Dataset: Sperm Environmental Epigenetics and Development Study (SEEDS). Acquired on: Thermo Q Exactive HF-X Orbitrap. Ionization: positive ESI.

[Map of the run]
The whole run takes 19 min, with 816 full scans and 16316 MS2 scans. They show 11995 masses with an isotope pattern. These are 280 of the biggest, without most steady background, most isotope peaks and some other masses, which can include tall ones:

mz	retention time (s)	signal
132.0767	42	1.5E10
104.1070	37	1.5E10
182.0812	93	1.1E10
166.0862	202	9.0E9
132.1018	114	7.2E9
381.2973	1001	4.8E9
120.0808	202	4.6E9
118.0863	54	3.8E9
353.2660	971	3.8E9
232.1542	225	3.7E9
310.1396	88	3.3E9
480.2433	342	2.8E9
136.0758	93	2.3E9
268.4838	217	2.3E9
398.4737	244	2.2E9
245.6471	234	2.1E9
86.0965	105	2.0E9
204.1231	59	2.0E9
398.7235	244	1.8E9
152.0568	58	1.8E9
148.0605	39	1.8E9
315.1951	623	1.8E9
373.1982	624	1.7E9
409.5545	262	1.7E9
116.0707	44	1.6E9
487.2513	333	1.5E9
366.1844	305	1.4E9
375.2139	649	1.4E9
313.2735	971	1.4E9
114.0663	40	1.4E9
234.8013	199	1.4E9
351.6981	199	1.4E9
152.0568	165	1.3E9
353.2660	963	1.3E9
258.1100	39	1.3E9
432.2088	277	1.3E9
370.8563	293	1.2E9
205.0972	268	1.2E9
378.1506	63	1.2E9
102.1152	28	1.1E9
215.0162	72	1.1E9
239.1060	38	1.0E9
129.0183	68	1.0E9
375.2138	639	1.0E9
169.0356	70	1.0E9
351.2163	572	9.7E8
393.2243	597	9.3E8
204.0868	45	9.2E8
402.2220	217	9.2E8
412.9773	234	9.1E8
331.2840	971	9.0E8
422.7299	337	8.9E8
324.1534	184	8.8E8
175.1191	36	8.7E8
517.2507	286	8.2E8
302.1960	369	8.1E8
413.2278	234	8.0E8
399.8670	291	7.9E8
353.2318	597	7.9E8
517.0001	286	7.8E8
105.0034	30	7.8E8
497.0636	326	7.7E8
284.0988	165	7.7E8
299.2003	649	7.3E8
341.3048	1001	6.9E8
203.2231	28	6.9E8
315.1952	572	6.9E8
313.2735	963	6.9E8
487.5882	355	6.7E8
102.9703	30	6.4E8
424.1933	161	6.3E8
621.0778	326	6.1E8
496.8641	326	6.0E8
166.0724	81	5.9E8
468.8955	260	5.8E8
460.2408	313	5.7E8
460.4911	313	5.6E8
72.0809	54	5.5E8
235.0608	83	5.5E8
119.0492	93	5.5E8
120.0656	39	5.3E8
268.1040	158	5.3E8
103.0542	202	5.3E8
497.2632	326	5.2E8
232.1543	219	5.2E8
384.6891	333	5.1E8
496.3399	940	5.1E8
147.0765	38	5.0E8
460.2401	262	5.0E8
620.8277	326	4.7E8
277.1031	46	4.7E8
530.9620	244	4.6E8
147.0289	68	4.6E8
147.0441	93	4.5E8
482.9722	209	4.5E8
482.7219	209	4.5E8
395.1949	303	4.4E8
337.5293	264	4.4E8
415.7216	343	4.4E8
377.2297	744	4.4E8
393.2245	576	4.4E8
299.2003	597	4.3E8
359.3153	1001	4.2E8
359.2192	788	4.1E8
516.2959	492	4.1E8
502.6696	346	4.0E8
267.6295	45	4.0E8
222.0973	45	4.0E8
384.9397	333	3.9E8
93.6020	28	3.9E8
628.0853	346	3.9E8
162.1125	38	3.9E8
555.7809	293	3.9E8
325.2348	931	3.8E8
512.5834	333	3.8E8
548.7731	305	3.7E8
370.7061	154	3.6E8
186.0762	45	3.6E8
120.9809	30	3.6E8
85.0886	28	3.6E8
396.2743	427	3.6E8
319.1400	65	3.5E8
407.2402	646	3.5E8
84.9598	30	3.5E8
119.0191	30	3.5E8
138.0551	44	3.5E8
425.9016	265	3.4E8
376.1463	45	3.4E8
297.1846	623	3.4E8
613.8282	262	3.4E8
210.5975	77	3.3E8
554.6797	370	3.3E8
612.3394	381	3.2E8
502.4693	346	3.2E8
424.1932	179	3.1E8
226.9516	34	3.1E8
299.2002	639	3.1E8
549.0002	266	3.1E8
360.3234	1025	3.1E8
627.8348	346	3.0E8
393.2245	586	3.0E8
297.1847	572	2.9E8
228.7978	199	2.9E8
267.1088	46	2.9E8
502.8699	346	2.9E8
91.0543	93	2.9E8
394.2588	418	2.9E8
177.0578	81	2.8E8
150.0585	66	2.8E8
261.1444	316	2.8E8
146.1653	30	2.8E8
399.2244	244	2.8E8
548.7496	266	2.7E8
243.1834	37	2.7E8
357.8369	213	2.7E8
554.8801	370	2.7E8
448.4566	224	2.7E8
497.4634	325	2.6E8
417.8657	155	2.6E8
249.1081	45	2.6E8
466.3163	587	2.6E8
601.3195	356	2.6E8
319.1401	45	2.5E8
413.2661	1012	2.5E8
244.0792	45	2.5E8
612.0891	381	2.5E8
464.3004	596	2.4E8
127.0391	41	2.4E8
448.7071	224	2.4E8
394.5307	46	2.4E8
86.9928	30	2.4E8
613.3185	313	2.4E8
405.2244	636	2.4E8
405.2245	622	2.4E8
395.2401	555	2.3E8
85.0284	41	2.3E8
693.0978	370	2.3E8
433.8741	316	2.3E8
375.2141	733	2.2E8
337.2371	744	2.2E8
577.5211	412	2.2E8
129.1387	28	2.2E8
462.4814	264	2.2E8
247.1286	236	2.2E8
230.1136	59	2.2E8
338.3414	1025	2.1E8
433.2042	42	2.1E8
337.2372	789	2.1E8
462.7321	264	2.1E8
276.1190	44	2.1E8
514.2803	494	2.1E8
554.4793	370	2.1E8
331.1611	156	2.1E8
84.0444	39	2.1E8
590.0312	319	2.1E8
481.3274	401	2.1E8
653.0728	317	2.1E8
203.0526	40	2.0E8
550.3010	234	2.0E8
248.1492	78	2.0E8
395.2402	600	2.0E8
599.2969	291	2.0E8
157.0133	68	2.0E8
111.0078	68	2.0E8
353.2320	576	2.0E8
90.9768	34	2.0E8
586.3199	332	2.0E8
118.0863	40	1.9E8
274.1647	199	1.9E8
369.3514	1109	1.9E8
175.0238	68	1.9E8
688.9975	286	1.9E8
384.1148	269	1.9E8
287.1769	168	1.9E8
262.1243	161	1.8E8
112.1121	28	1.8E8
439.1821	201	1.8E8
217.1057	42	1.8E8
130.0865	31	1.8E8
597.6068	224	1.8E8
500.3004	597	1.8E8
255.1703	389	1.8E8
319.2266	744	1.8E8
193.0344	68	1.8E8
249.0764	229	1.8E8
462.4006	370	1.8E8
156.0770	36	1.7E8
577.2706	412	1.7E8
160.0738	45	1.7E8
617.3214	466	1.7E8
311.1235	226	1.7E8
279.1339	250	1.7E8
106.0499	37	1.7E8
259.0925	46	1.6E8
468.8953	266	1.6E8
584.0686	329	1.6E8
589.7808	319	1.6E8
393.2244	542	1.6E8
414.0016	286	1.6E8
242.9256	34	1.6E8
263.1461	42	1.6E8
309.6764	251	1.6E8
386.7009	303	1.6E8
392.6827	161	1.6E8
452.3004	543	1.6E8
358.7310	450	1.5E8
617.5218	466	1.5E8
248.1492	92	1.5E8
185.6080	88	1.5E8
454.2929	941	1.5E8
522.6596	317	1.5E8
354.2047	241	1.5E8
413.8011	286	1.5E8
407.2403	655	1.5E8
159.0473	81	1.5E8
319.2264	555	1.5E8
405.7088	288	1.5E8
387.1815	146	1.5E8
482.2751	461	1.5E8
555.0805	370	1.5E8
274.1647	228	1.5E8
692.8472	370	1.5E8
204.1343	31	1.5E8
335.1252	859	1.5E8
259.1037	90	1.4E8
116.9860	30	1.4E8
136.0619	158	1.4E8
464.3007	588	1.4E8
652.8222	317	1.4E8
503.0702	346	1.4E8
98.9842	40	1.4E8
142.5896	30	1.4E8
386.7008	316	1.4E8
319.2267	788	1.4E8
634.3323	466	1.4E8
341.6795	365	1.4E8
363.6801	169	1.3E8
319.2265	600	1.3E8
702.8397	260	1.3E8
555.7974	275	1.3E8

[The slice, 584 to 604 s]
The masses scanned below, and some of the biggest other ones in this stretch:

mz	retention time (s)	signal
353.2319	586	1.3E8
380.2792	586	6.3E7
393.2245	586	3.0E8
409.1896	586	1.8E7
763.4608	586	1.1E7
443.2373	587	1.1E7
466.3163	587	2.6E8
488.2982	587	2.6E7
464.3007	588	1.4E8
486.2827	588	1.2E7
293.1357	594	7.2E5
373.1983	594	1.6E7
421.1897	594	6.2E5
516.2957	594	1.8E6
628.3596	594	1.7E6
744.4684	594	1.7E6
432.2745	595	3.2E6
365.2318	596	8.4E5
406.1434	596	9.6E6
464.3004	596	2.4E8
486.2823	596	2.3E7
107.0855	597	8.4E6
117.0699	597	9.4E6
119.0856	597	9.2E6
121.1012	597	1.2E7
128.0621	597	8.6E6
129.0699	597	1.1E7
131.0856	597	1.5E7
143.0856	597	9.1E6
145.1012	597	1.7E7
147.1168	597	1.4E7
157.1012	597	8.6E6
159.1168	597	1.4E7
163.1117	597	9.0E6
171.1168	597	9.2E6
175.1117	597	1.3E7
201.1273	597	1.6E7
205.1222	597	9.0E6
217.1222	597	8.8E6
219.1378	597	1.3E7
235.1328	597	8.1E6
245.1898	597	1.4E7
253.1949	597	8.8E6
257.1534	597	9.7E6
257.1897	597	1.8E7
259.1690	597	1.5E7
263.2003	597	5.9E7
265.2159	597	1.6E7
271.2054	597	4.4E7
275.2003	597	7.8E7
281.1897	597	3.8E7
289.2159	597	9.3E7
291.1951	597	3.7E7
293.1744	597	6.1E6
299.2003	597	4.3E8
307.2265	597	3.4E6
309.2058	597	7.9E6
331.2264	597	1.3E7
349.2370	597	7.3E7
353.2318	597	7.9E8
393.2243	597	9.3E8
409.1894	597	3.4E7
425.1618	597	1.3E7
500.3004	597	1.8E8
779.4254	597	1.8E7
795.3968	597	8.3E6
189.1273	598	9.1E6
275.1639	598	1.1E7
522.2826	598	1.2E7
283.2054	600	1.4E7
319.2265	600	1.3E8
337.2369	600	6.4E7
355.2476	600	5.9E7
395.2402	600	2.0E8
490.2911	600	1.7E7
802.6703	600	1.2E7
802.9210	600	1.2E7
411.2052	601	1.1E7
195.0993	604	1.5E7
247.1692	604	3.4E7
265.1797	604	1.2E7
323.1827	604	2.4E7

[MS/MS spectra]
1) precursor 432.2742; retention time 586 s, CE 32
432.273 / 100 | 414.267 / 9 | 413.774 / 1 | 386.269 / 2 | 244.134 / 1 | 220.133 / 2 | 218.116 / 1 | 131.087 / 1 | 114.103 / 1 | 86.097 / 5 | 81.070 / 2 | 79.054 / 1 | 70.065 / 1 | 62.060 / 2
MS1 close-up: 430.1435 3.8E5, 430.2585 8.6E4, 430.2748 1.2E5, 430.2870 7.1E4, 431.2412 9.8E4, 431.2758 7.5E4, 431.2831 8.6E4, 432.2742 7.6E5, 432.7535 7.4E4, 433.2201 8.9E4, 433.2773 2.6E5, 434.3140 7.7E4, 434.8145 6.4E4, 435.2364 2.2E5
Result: Best ion formula, uncertain: C25H38NO5+. Confidence 0.59.
Peak assignments:
62.060 = C2H8NO+
70.065 = C4H8N+
79.054 = C6H7+
81.070 = C6H9+
86.097 = C5H12N+
220.133 = C13H18NO2+
244.134 = C15H18NO2+
386.269 = C24H36NO3+ loss of CH2O2
432.273 = C25H38NO5+ (precursor)

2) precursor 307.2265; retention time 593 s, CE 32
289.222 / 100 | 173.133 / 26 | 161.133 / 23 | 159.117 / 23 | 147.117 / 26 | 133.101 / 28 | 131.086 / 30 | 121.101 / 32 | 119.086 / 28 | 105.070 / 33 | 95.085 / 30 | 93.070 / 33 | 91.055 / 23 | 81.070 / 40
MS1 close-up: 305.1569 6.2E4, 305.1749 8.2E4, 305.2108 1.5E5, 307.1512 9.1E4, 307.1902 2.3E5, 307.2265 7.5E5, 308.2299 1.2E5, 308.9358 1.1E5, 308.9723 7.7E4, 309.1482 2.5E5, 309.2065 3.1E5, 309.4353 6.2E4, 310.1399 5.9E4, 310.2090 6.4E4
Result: Fragments with one fitting formula: 161.133 C12H17+, 159.117 C12H15+, 147.117 C11H15+, 131.086 C10H11+, 121.101 C9H13+, 119.086 C9H11+, 105.070 C8H9+, 95.085 C7H11+, 93.070 C7H9+, 91.055 C7H7+, 81.070 C6H9+.

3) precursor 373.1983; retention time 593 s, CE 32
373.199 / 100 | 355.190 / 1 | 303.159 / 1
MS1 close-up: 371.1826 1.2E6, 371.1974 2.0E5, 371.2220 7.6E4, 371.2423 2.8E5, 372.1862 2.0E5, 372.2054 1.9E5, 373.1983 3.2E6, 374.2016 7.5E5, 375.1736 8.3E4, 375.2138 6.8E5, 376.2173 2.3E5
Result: Best ion formula, uncertain: C20H30NaO5+. A better scan would help confirm this.

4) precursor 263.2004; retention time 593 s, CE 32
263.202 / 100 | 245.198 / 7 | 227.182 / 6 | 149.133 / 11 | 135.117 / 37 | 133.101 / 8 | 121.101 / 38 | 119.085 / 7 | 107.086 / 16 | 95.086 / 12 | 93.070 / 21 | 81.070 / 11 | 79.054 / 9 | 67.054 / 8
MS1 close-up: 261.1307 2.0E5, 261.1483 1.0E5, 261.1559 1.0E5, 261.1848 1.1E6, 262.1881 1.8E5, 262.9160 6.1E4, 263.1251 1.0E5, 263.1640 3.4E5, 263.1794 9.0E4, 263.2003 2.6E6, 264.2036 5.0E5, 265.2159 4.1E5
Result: Composition C17H27O2+; not identified further. Confidence 1.00.
Peak assignments:
67.054 = C5H7+
79.054 = C6H7+
81.070 = C6H9+
93.070 = C7H9+
95.086 = C7H11+
107.086 = C8H11+
119.085 = C9H11+
121.101 = C9H13+
133.101 = C10H13+
135.117 = C10H15+
149.133 = C11H17+
263.202 = C17H27O2+ (precursor)

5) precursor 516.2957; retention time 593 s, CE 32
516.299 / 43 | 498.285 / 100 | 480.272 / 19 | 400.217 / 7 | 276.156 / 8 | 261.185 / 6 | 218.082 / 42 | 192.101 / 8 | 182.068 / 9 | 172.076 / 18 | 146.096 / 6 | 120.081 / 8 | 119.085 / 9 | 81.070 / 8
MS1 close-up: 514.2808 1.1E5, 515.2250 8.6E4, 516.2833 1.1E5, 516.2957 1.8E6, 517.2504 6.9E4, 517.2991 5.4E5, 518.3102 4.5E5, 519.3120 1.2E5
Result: Composition C29H42NO7+; not identified further. Confidence 0.90.
Peak assignments:
81.070 = C6H9+
119.085 = C9H11+
120.081 = C8H10N+
146.096 = C10H12N+
172.076 = C11H10NO+
218.082 = C12H12NO3+
261.185 = C17H25O2+
498.285 = C29H40NO6+ loss of H2O
516.299 = C29H42NO7+ (precursor)

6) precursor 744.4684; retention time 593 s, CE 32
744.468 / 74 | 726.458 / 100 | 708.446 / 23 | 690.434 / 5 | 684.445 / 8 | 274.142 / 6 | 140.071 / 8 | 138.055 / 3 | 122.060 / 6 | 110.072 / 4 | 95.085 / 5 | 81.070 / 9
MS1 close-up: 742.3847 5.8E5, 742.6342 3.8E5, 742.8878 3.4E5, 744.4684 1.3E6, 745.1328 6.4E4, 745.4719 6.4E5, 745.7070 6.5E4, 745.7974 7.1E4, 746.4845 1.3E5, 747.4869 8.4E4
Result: Formula C42H65NO10 ([M+H]+), rings plus double bonds: 11. No structure assigned.
Peak assignments:
81.070 = C6H9+
95.085 = C7H11+
122.060 = C7H8NO+
140.071 = C7H10NO2+
684.445 = C40H62NO8+ loss of C2H4O2
708.446 = C42H62NO8+ loss of 2 H2O
726.458 = C42H64NO9+ loss of H2O
744.468 = C42H66NO10+ (precursor)

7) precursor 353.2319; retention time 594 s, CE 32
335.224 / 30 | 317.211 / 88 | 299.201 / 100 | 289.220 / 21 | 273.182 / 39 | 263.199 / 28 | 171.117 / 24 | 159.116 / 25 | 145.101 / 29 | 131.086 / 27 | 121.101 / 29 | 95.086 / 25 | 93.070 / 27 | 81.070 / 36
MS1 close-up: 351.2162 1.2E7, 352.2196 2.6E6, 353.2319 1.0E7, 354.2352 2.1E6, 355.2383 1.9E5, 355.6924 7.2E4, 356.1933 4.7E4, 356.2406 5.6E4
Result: Composition C20H33O5+; not identified further. Confidence 1.00.
Peak assignments:
81.070 = C6H9+
93.070 = C7H9+
95.086 = C7H11+
121.101 = C9H13+
131.086 = C10H11+
145.101 = C11H13+
159.116 = C12H15+
171.117 = C13H15+
299.201 = C20H27O2+ loss of 3 H2O
317.211 = C20H29O3+ loss of 2 H2O

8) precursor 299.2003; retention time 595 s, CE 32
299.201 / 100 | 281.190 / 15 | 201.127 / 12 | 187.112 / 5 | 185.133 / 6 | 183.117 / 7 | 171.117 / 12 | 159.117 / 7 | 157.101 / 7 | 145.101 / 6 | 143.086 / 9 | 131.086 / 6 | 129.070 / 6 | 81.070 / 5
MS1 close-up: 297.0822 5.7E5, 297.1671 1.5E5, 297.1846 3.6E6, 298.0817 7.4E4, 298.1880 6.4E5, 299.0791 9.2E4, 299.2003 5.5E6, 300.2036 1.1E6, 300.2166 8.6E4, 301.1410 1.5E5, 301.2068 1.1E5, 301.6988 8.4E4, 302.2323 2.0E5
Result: Comes out with scan 7, which has this ion among its fragments, so it may be a piece formed before the scan. Going by this scan only: Composition C20H27O2+; not identified further. Confidence 1.00.
Peak assignments:
81.070 = C6H9+
129.070 = C10H9+
131.086 = C10H11+
143.086 = C11H11+
145.101 = C11H13+
157.101 = C12H13+
159.117 = C12H15+
171.117 = C13H15+
183.117 = C14H15+
185.133 = C14H17+
187.112 = C13H15O+
201.127 = C14H17O+ loss of C6H10O
281.190 = C20H25O+ loss of H2O
299.201 = C20H27O2+ (precursor)

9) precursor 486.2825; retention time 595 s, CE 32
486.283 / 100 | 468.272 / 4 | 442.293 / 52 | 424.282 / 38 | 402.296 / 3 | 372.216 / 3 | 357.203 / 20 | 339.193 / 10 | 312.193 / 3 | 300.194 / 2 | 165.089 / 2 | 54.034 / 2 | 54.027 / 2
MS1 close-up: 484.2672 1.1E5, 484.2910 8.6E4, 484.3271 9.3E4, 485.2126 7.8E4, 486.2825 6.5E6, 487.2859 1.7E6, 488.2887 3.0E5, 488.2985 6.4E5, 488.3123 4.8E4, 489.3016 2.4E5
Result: Likely formula C26H41NO6 ([M+Na]+, ion C26H41NNaO6+). Confidence 0.83.
Peak assignments:
312.193 = C18H27NNaO2+
339.193 = C20H28NaO3+
357.203 = C20H30NaO4+
424.282 = C25H39NNaO3+ loss of CH2O3
442.293 = C25H41NNaO4+ loss of CO2
468.272 = C26H39NNaO5+ loss of H2O
486.283 = C26H41NNaO6+ (precursor)

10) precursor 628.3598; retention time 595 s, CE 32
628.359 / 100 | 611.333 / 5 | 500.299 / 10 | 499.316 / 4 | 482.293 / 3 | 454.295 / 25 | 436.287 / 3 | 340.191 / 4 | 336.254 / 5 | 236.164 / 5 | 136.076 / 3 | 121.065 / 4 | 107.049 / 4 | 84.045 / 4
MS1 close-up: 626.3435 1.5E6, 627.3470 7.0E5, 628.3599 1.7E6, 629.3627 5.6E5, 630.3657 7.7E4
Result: Best ion formula, uncertain: C34H50N3O8+. Confidence 0.80.
Peak assignments:
84.045 = C4H6NO+
107.049 = C7H7O+
121.065 = C8H9O+
136.076 = C8H10NO+
236.164 = C14H22NO2+
336.254 = C20H34NO3+
340.191 = C21H26NO3+
436.287 = C31H36N2+•
454.295 = C28H40NO4+
482.293 = C32H38N2O2+•
499.316 = C29H43N2O5+
500.299 = C29H42NO6+
611.333 = C34H47N2O8+ loss of NH3
628.359 = C34H50N3O8+ (precursor)

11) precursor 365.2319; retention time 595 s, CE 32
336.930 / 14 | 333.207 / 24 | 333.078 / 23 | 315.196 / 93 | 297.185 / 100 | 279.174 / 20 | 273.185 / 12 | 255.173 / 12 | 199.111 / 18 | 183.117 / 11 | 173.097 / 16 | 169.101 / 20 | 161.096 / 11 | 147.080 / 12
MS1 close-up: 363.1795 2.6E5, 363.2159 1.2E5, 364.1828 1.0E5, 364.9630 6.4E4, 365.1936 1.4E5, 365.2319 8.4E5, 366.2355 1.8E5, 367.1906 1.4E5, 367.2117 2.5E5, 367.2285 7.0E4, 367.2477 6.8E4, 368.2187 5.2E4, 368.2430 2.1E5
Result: Composition C21H33O5+; not identified further. Confidence 0.98.
Peak assignments:
147.080 = C10H11O+
161.096 = C11H13O+
169.101 = C13H13+
173.097 = C12H13O+
183.117 = C14H15+
199.111 = C14H15O+
273.185 = C18H25O2+ loss of C3H8O3
279.174 = C20H23O+
297.185 = C20H25O2+
315.196 = C20H27O3+
333.207 = C20H29O4+ loss of CH4O

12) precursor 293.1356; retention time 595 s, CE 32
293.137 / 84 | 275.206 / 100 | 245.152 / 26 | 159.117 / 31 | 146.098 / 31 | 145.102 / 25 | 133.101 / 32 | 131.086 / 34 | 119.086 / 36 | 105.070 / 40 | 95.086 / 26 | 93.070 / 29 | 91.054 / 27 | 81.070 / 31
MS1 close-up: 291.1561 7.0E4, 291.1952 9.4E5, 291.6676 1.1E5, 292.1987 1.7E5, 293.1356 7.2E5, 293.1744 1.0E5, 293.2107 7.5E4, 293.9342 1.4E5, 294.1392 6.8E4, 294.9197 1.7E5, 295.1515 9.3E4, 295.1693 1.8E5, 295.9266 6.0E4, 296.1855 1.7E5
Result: Fragments with one fitting formula: 133.101 C10H13+, 131.086 C10H11+, 119.086 C9H11+, 105.070 C8H9+, 95.086 C7H11+, 93.070 C7H9+, 91.054 C7H7+, 81.070 C6H9+.

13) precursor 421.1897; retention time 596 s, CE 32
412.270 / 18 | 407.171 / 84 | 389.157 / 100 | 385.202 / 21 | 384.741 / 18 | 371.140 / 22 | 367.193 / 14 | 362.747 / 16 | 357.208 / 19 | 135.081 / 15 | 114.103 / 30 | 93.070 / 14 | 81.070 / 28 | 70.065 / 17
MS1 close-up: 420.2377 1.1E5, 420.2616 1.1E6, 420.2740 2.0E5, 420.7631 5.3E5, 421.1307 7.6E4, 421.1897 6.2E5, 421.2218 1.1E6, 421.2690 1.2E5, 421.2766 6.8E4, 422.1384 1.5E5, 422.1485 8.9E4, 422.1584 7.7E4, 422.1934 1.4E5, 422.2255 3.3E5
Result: Fragments with one fitting formula: 135.081 C9H11O+, 114.103 C5H12N3+, 93.070 C7H9+, 81.070 C6H9+, 70.065 C4H8N+. The spectrum may be mixed.

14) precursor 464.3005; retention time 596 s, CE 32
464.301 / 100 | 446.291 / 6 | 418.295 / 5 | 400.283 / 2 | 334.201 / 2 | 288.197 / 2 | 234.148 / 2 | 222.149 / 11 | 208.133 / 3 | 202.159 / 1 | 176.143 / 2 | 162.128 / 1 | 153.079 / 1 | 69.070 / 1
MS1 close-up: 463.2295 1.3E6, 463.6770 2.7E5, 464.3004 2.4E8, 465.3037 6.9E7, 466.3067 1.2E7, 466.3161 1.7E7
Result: Appears at about the same time as scan 9, and the two masses fit one molecule, C26H41NO6, as [M+Na]+ there and [M+H]+ here. So this ion is probably C26H42NO6+.
Peak assignments:
69.070 = C5H9+
153.079 = C8H11NO2+•
162.128 = C11H16N+
176.143 = C12H18N+
202.159 = C14H20N+
208.133 = C12H18NO2+
222.149 = C13H20NO2+
234.148 = C14H20NO2+
288.197 = C18H26NO2+
334.201 = C19H28NO4+
418.295 = C25H40NO4+ loss of CH2O2
446.291 = C26H40NO5+ loss of H2O
464.301 = C26H42NO6+ (precursor)

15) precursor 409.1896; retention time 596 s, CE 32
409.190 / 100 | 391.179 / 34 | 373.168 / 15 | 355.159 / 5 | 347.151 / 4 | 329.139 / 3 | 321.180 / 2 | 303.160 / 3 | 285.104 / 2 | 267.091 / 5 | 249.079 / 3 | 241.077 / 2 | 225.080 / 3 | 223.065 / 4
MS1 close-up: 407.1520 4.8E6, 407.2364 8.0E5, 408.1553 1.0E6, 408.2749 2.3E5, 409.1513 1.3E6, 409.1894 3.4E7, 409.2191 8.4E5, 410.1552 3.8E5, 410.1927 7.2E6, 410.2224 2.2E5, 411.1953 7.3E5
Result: Reads as metal adduct ion. Confidence 0.54.

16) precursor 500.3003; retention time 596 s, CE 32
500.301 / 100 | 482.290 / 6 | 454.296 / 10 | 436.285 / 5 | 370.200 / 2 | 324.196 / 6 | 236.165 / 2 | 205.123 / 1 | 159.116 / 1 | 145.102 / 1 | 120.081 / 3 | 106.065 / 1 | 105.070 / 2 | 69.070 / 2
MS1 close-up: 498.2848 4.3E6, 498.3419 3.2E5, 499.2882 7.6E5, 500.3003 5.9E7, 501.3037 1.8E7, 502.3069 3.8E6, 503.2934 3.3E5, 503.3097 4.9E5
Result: Likely formula C29H41NO6 ([M+H]+, ion C29H42NO6+). Confidence 0.98.
Peak assignments:
69.070 = C5H9+
105.070 = C8H9+
106.065 = C7H8N+
120.081 = C8H10N+
145.102 = C11H13+
159.116 = C12H15+
205.123 = C13H17O2+
236.165 = C14H22NO2+
324.196 = C21H26NO2+
436.285 = C28H38NO3+ loss of CH2O2 + H2O
454.296 = C28H40NO4+ loss of CH2O2
482.290 = C29H40NO5+ loss of H2O
500.301 = C29H42NO6+ (precursor)

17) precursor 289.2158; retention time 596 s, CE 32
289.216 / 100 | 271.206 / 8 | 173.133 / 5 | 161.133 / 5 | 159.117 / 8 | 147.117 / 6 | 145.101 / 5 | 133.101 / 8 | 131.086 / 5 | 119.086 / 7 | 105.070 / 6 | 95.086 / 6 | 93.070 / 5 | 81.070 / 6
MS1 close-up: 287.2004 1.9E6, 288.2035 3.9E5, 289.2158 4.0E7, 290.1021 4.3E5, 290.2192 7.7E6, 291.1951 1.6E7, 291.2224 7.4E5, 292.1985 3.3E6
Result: Composition C19H29O2+; not identified further. Confidence 1.00.
Peak assignments:
81.070 = C6H9+
93.070 = C7H9+
95.086 = C7H11+
105.070 = C8H9+
119.086 = C9H11+
131.086 = C10H11+
133.101 = C10H13+
145.101 = C11H13+
147.117 = C11H15+
159.117 = C12H15+
161.133 = C12H17+
173.133 = C13H17+
271.206 = C19H27O+ loss of H2O
289.216 = C19H29O2+ (precursor)

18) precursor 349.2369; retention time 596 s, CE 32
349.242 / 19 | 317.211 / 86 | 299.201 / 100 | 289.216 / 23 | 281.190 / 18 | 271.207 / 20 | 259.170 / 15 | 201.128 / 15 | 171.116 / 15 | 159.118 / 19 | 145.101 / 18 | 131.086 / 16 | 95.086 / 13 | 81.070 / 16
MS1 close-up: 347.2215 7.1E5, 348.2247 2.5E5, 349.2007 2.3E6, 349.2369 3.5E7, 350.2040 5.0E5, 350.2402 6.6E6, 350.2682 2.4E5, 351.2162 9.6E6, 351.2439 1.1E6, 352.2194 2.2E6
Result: Composition C21H33O4+; not identified further. Confidence 1.00.
Peak assignments:
81.070 = C6H9+
95.086 = C7H11+
131.086 = C10H11+
145.101 = C11H13+
159.118 = C12H15+
171.116 = C13H15+
201.128 = C14H17O+
259.170 = C17H23O2+ loss of C4H10O2
281.190 = C20H25O+
289.216 = C19H29O2+ loss of C2H4O2
299.201 = C20H27O2+
317.211 = C20H29O3+ loss of CH4O

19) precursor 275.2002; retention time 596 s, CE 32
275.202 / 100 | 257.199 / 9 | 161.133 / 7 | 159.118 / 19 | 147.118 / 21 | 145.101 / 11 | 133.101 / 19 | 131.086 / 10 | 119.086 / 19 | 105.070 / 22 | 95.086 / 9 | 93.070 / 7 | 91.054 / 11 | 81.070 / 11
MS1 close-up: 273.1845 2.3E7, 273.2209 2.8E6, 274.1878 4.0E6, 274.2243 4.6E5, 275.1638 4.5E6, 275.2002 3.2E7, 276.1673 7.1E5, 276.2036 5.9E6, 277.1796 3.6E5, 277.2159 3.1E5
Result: Fragments with one fitting formula: 145.101 C11H13+, 133.101 C10H13+, 131.086 C10H11+, 119.086 C9H11+, 105.070 C8H9+, 95.086 C7H11+, 93.070 C7H9+, 91.054 C7H7+, 81.070 C6H9+.

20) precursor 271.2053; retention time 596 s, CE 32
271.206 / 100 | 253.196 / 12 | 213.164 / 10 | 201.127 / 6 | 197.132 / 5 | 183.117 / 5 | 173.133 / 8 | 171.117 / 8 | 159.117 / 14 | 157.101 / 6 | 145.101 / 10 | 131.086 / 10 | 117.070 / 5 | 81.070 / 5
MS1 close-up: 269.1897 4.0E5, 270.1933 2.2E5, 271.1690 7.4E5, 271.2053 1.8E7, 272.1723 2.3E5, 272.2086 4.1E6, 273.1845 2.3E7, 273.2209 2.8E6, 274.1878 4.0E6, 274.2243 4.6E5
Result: Elutes with scan 17, and together they fit one molecule, C19H28O2, as [M+H]+ there and [M+H-H2O]+ here. That would make the ion C19H27O+.
Peak assignments:
81.070 = C6H9+
117.070 = C9H9+
131.086 = C10H11+
145.101 = C11H13+
157.101 = C12H13+
159.117 = C12H15+
171.117 = C13H15+
173.133 = C13H17+ loss of C6H10O
183.117 = C14H15+ loss of C5H12O
197.132 = C15H17+ loss of C4H10O
201.127 = C14H17O+ loss of C5H10
213.164 = C16H21+ loss of C3H6O
253.196 = C19H25+ loss of H2O
271.206 = C19H27O+ (precursor)

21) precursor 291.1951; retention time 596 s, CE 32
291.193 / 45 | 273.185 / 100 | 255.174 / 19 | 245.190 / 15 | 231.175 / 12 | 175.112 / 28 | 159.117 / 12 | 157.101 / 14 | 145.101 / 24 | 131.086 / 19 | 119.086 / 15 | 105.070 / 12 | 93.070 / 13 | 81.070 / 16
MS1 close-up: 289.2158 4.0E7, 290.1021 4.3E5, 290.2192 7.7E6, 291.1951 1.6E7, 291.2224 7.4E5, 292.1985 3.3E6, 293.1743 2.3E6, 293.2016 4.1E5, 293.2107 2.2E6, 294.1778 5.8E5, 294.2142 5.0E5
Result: Composition C18H27O3+; not identified further. Confidence 1.00.
Peak assignments:
81.070 = C6H9+
93.070 = C7H9+
105.070 = C8H9+
119.086 = C9H11+
131.086 = C10H11+
145.101 = C11H13+
157.101 = C12H13+
159.117 = C12H15+
175.112 = C12H15O+
231.175 = C16H23O+ loss of C2H4O2
245.190 = C17H25O+ loss of CH2O2
255.174 = C18H23O+ loss of 2 H2O
273.185 = C18H25O2+ loss of H2O
291.193 = C18H27O3+ (precursor)

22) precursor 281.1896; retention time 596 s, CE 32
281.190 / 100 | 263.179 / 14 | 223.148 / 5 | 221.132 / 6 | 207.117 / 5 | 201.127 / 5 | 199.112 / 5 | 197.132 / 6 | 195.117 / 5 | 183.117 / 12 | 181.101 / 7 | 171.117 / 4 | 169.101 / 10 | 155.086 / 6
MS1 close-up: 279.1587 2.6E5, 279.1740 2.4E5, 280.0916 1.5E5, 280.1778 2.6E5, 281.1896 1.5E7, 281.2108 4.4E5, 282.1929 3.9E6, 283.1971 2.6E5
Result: Appears at about the same time as scan 18, whose fragments include this mass, so it may be a piece formed before the scan. Without that clue: Composition C20H25O+; not identified further. Confidence 0.99.
Peak assignments:
155.086 = C12H11+
169.101 = C13H13+
171.117 = C13H15+
181.101 = C14H13+
183.117 = C14H15+ loss of C6H10O
195.117 = C15H15+ loss of C5H10O
197.132 = C15H17+ loss of C5H8O
199.112 = C14H15O+ loss of C6H10
201.127 = C14H17O+ loss of C6H8
207.117 = C16H15+ loss of C4H10O
221.132 = C17H17+ loss of C3H8O
223.148 = C17H19+ loss of C3H6O
263.179 = C20H23+ loss of H2O
281.190 = C20H25O+ (precursor)

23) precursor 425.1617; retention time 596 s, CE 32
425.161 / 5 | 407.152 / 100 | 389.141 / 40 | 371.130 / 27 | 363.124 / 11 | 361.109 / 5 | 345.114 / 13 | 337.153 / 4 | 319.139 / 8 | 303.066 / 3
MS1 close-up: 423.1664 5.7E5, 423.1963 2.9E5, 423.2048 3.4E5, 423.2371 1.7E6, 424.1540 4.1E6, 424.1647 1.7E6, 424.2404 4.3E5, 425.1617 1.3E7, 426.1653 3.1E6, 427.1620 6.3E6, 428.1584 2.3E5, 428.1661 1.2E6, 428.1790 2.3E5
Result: Mass differences fit H2O to 407.152, 2 H2O to 389.141, 3 H2O to 371.130.

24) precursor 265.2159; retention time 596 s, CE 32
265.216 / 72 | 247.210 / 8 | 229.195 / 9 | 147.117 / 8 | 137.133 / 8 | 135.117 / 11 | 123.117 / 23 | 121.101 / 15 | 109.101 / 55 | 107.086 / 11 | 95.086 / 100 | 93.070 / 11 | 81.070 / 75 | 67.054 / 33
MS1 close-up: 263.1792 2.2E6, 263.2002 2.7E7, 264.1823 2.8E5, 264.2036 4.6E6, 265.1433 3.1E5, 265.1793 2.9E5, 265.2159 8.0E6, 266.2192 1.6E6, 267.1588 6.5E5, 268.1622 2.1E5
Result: Composition C17H29O2+; not identified further. Confidence 1.00.
Peak assignments:
67.054 = C5H7+
81.070 = C6H9+
93.070 = C7H9+
95.086 = C7H11+
107.086 = C8H11+
109.101 = C8H13+
121.101 = C9H13+
123.117 = C9H15+
135.117 = C10H15+
137.133 = C10H17+
147.117 = C11H15+
229.195 = C17H25+ loss of 2 H2O
265.216 = C17H29O2+ (precursor)

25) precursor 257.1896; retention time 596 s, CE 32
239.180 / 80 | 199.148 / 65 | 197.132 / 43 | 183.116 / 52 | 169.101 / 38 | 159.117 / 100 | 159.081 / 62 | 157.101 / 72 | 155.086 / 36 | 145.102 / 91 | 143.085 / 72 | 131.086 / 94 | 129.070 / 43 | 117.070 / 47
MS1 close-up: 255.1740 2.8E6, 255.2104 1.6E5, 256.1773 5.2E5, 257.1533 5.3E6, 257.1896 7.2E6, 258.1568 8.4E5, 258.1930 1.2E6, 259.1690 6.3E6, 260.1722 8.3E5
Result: Composition C18H25O+; not identified further. Confidence 1.00.
Peak assignments:
117.070 = C9H9+
129.070 = C10H9+
131.086 = C10H11+
143.085 = C11H11+
145.102 = C11H13+
155.086 = C12H11+
157.101 = C12H13+
159.081 = C11H11O+ loss of C7H14
159.117 = C12H15+ loss of C6H10O
169.101 = C13H13+ loss of C5H12O
183.116 = C14H15+ loss of C4H10O
197.132 = C15H17+ loss of C3H8O
199.148 = C15H19+ loss of C3H6O
239.180 = C18H23+ loss of H2O

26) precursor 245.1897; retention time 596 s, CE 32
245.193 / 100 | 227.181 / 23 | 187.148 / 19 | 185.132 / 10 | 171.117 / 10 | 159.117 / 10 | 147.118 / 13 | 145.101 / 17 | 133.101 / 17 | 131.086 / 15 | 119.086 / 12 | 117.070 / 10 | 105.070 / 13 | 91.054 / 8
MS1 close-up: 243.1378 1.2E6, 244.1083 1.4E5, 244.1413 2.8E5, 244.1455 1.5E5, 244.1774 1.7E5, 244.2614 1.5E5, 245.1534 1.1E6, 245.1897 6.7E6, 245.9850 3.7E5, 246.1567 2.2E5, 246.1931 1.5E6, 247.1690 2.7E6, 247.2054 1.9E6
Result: Elutes with scan 21, whose fragments include this mass, so it may be a piece broken off in the ion source. Going by this scan only: Fragments with one fitting formula: 171.117 C13H15+, 159.117 C12H15+, 145.101 C11H13+, 133.101 C10H13+, 131.086 C10H11+, 119.086 C9H11+, 117.070 C9H9+, 105.070 C8H9+, 91.054 C7H7+.

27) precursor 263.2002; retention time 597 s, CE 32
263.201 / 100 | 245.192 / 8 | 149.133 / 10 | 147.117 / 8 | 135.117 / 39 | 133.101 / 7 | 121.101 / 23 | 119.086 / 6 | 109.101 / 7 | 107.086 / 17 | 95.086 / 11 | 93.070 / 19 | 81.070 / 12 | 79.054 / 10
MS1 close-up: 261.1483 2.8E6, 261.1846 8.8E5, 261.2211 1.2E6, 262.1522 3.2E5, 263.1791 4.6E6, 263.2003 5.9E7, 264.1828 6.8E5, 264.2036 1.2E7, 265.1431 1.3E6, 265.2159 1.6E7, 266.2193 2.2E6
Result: Composition C17H27O2+; not identified further. Confidence 1.00.
Peak assignments:
79.054 = C6H7+
81.070 = C6H9+
93.070 = C7H9+
95.086 = C7H11+
107.086 = C8H11+
109.101 = C8H13+
119.086 = C9H11+
121.101 = C9H13+
133.101 = C10H13+
135.117 = C10H15+
147.117 = C11H15+
149.133 = C11H17+
263.201 = C17H27O2+ (precursor)

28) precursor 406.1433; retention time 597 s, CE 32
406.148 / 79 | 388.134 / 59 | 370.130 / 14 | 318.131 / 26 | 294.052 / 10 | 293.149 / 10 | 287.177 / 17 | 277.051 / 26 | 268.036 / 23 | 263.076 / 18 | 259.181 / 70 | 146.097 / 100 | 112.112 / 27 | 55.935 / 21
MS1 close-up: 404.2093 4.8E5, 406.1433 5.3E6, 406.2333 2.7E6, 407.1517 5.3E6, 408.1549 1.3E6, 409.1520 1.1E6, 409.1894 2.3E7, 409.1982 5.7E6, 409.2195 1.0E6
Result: Reads as iron adduct ion (FeC17H33NO4Cl+). A better scan would help confirm this. Confidence 0.76.

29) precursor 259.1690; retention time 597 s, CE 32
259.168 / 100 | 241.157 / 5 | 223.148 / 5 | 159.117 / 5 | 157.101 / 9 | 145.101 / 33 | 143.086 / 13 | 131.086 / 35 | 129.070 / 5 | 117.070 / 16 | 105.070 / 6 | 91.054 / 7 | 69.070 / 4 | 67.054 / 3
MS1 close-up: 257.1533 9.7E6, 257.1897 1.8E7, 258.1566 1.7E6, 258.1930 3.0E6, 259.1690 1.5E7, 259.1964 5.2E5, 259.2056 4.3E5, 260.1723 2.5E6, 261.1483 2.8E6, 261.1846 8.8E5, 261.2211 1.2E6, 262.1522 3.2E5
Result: Comes out with scan 18, whose fragments include this mass, so it may be a piece broken off in the ion source. Going by this scan only: Composition C17H23O2+; not identified further. Confidence 1.00.
Peak assignments:
67.054 = C5H7+
69.070 = C5H9+
91.054 = C7H7+
105.070 = C8H9+
117.070 = C9H9+
129.070 = C10H9+
131.086 = C10H11+
143.086 = C11H11+
145.101 = C11H13+
157.101 = C12H13+
159.117 = C12H15+
223.148 = C17H19+ loss of 2 H2O
259.168 = C17H23O2+ (precursor)

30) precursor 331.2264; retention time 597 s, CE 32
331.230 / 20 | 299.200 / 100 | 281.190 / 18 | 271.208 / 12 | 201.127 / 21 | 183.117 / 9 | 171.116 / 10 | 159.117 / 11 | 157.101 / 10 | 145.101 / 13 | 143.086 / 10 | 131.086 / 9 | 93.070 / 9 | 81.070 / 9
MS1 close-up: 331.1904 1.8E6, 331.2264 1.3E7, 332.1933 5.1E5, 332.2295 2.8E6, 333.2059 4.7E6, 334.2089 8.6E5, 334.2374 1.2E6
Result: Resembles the [M+H]+ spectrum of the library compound (CCCCC=CC=CC1=C(C=CCCCCC(=O)O)CCC1=O, m/z 317.2111); the precursor differs by +CH2. So [M+H]+ of C21H30O3. Reads as one more CH2 (methylated form or homolog). The scaffold is a hypothesis.
Peak assignments:
81.070 = C6H9+
93.070 = C7H9+
131.086 = C10H11+
143.086 = C11H11+
145.101 = C11H13+
157.101 = C12H13+
159.117 = C12H15+
171.116 = C13H15+
183.117 = C14H15+
201.127 = C14H17O+
281.190 = C20H25O+
299.200 = C20H27O2+ loss of CH4O
331.230 = C21H31O3+ (precursor)

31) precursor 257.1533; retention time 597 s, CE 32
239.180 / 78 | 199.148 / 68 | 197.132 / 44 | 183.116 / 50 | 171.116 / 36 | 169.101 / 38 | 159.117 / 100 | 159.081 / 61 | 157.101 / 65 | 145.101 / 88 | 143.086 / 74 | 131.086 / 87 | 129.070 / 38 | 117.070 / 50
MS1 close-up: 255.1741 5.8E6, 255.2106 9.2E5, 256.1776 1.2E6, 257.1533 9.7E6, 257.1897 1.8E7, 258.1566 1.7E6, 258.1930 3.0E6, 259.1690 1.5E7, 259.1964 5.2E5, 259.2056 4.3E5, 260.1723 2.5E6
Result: Composition C17H21O2+; not identified further. Confidence 1.00.
Peak assignments:
117.070 = C9H9+
129.070 = C10H9+
131.086 = C10H11+
143.086 = C11H11+
145.101 = C11H13+
157.101 = C12H13+
159.081 = C11H11O+ loss of C6H10O
159.117 = C12H15+ loss of C5H6O2
169.101 = C13H13+ loss of C4H8O2
171.116 = C13H15+ loss of C4H6O2
183.116 = C14H15+ loss of C3H6O2
197.132 = C15H17+ loss of C2H4O2
199.148 = C15H19+ loss of C2H2O2

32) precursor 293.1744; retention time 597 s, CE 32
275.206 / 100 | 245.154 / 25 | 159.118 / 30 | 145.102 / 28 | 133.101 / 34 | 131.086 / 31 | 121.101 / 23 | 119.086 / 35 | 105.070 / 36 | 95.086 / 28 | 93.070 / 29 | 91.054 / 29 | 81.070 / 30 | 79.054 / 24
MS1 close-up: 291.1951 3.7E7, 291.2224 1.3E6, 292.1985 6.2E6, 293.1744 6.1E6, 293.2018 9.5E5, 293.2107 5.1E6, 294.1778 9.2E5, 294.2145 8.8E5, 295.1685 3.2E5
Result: Composition C17H25O4+; not identified further. Confidence 0.93. The spectrum may be mixed.
Peak assignments:
79.054 = C6H7+
81.070 = C6H9+
91.054 = C7H7+
93.070 = C7H9+
95.086 = C7H11+
105.070 = C8H9+
119.086 = C9H11+
121.101 = C9H13+
131.086 = C10H11+
133.101 = C10H13+
145.102 = C11H13+
245.154 = C16H21O2+ loss of CH4O2

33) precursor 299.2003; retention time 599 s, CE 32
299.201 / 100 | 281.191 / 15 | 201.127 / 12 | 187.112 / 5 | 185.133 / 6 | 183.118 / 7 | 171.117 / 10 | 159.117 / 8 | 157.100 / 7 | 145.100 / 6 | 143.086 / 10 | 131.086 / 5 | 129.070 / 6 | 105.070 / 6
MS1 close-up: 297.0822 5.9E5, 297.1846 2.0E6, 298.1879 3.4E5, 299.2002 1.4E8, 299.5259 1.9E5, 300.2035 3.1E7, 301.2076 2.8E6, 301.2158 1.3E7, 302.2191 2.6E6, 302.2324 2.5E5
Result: Elutes with scan 7, which has this ion among its fragments, so it may be a piece formed before the scan. Going by this scan only: Composition C20H27O2+; not identified further. Confidence 1.00.
Peak assignments:
105.070 = C8H9+
129.070 = C10H9+
131.086 = C10H11+
143.086 = C11H11+
145.100 = C11H13+
159.117 = C12H15+
171.117 = C13H15+
183.118 = C14H15+
185.133 = C14H17+
187.112 = C13H15O+
201.127 = C14H17O+ loss of C6H10O
281.191 = C20H25O+ loss of H2O
299.201 = C20H27O2+ (precursor)

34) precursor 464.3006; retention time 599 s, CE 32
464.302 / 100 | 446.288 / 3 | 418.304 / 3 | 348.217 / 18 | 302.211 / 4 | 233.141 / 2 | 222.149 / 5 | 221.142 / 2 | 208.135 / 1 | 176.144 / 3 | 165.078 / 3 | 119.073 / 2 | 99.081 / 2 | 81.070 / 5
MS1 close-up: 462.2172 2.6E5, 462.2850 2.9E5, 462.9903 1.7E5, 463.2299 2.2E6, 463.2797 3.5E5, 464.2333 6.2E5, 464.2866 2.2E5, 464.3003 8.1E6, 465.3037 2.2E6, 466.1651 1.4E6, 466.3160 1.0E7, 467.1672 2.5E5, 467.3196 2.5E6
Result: Appears at about the same time as scan 9, and the two masses fit one molecule, C26H41NO6, as [M+Na]+ there and [M+H]+ here. That would make the ion C26H42NO6+.
Peak assignments:
81.070 = C6H9+
99.081 = C6H11O+
165.078 = C9H11NO2+•
176.144 = C12H18N+
222.149 = C13H20NO2+
233.141 = C14H19NO2+•
302.211 = C19H28NO2+
348.217 = C20H30NO4+
464.302 = C26H42NO6+ (precursor)

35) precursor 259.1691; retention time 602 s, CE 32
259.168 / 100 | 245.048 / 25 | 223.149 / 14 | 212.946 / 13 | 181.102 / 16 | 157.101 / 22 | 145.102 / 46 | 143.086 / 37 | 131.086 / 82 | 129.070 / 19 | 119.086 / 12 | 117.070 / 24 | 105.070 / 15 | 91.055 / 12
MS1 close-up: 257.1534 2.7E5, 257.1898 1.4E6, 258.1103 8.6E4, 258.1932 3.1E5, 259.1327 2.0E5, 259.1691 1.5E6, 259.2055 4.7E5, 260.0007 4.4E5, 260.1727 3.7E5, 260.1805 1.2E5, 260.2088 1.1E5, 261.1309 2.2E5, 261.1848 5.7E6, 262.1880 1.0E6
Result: Elutes with scan 18, whose fragments include this mass, so it may be a piece broken off in the ion source. From this scan alone: Composition C17H23O2+; not identified further. Confidence 1.00.
Peak assignments:
91.055 = C7H7+
105.070 = C8H9+
117.070 = C9H9+
119.086 = C9H11+
129.070 = C10H9+
131.086 = C10H11+
143.086 = C11H11+
145.102 = C11H13+
157.101 = C12H13+
181.102 = C14H13+
259.168 = C17H23O2+ (precursor)

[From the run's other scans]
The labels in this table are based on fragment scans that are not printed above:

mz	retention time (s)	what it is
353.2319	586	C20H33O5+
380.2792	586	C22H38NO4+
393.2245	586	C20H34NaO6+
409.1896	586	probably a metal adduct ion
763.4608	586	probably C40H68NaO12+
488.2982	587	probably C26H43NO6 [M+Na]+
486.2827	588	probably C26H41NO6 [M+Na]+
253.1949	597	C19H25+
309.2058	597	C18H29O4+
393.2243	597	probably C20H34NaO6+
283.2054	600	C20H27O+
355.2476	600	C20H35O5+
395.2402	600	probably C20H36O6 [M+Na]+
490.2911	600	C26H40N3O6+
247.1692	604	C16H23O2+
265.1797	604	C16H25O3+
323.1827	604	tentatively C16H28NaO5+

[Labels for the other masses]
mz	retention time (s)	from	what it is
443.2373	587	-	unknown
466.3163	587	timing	probably [M+H]+ of the molecule that gives 488.2982 (C26H43NO6)
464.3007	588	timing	probably [M+H]+ of the molecule that gives 486.2827 (C26H41NO6)
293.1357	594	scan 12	unknown
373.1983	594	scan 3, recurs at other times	tentatively C20H30NaO5+ (perhaps background, or a peak's tail)
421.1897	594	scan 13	unknown
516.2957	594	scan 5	C29H42NO7+
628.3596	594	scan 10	tentatively C34H50N3O8+
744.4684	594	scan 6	probably C42H65NO10 [M+H]+
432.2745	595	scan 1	tentatively C25H38NO5+
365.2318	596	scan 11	C21H33O5+
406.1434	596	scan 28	probably an iron adduct ion
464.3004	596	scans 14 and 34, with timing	probably [M+H]+ of the molecule that gives 486.2823 (C26H41NO6)
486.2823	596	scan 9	probably C26H41NO6 [M+Na]+
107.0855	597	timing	probably an in-source fragment of the molecule that gives 265.2159 (C17H29O2+)
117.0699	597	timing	probably an in-source fragment of the molecule that gives 259.1690 (C17H23O2+)
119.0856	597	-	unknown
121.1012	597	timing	probably an in-source fragment of the molecule that gives 353.2318 (C20H33O5+)
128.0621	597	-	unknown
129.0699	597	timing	probably an in-source fragment of the molecule that gives 259.1690 (C17H23O2+)
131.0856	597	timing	probably an in-source fragment of the molecule that gives 353.2318 (C20H33O5+)
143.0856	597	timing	probably an in-source fragment of the molecule that gives 259.1690 (C17H23O2+)
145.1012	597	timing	probably an in-source fragment of the molecule that gives 353.2318 (C20H33O5+)
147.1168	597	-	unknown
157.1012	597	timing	probably an in-source fragment of the molecule that gives 259.1690 (C17H23O2+)
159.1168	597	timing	probably an in-source fragment of the molecule that gives 500.3004 (C29H41NO6)
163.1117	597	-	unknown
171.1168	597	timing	probably an in-source fragment of the molecule that gives 353.2318 (C20H33O5+)
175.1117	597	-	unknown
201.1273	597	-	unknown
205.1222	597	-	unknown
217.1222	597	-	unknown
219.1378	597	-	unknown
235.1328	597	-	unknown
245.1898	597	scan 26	unknown
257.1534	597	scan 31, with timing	probably [M+H-2H2O]+ of the molecule that gives 293.1744 (C17H24O4)
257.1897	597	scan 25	C18H25O+
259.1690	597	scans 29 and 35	C17H23O2+
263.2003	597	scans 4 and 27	C17H27O2+
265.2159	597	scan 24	C17H29O2+
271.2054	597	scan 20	C19H27O+
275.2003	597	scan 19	unknown
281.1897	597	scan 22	C20H25O+
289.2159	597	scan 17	C19H29O2+
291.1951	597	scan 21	C18H27O3+
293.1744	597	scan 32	C17H25O4+ (the spectrum may be mixed), which with 275.1639 and 257.1534 fits [M+H]+ of C17H24O4
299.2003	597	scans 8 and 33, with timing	C20H27O2+, probably an in-source fragment of the molecule that gives 353.2318 (C20H33O5+)
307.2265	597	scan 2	unknown
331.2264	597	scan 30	probably C21H30O3 [M+H]+
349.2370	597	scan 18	C21H33O4+
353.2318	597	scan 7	C20H33O5+
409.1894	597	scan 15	probably a metal adduct ion
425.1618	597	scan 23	unknown
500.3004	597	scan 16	probably C29H41NO6 [M+H]+
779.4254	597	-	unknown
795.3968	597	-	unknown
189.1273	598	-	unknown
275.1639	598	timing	probably [M+H-H2O]+ of the molecule that gives 293.1744 (C17H24O4)
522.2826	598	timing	probably [M+Na]+ of the molecule that gives 500.3004 (C29H41NO6)
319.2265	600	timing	probably [M+H-2H2O]+ of the molecule that gives 355.2476 (C20H34O5)
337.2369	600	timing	probably [M+H-H2O]+ of the molecule that gives 355.2476 (C20H34O5)
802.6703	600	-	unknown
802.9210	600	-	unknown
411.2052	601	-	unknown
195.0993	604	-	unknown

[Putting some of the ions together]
- At 587 s, 2 masses probably come from one molecule, C26H43NO6: 488.2982 [M+Na]+ and 466.3163 [M+H]+.
- At 588 s, 2 masses probably come from one molecule, C26H41NO6: 486.2827 [M+Na]+ and 464.3007 [M+H]+.
- At 596 s, 2 masses probably come from one molecule, C26H41NO6: 486.2823 [M+Na]+ and 464.3004 [M+H]+.
- At 597 s, 3 masses probably come from one molecule, C29H41NO6: 500.3004 [M+H]+, 522.2826 [M+Na]+ and 159.1168 fragment.
- At 597 s, 3 masses probably come from one molecule, C17H24O4: 293.1744 [M+H]+, 275.1639 [M+H-H2O]+ and 257.1534 [M+H-2H2O]+.
- At 600 s, 3 masses probably come from one molecule, C20H34O5: 355.2476 [M+H]+, 337.2369 [M+H-H2O]+ and 319.2265 [M+H-2H2O]+.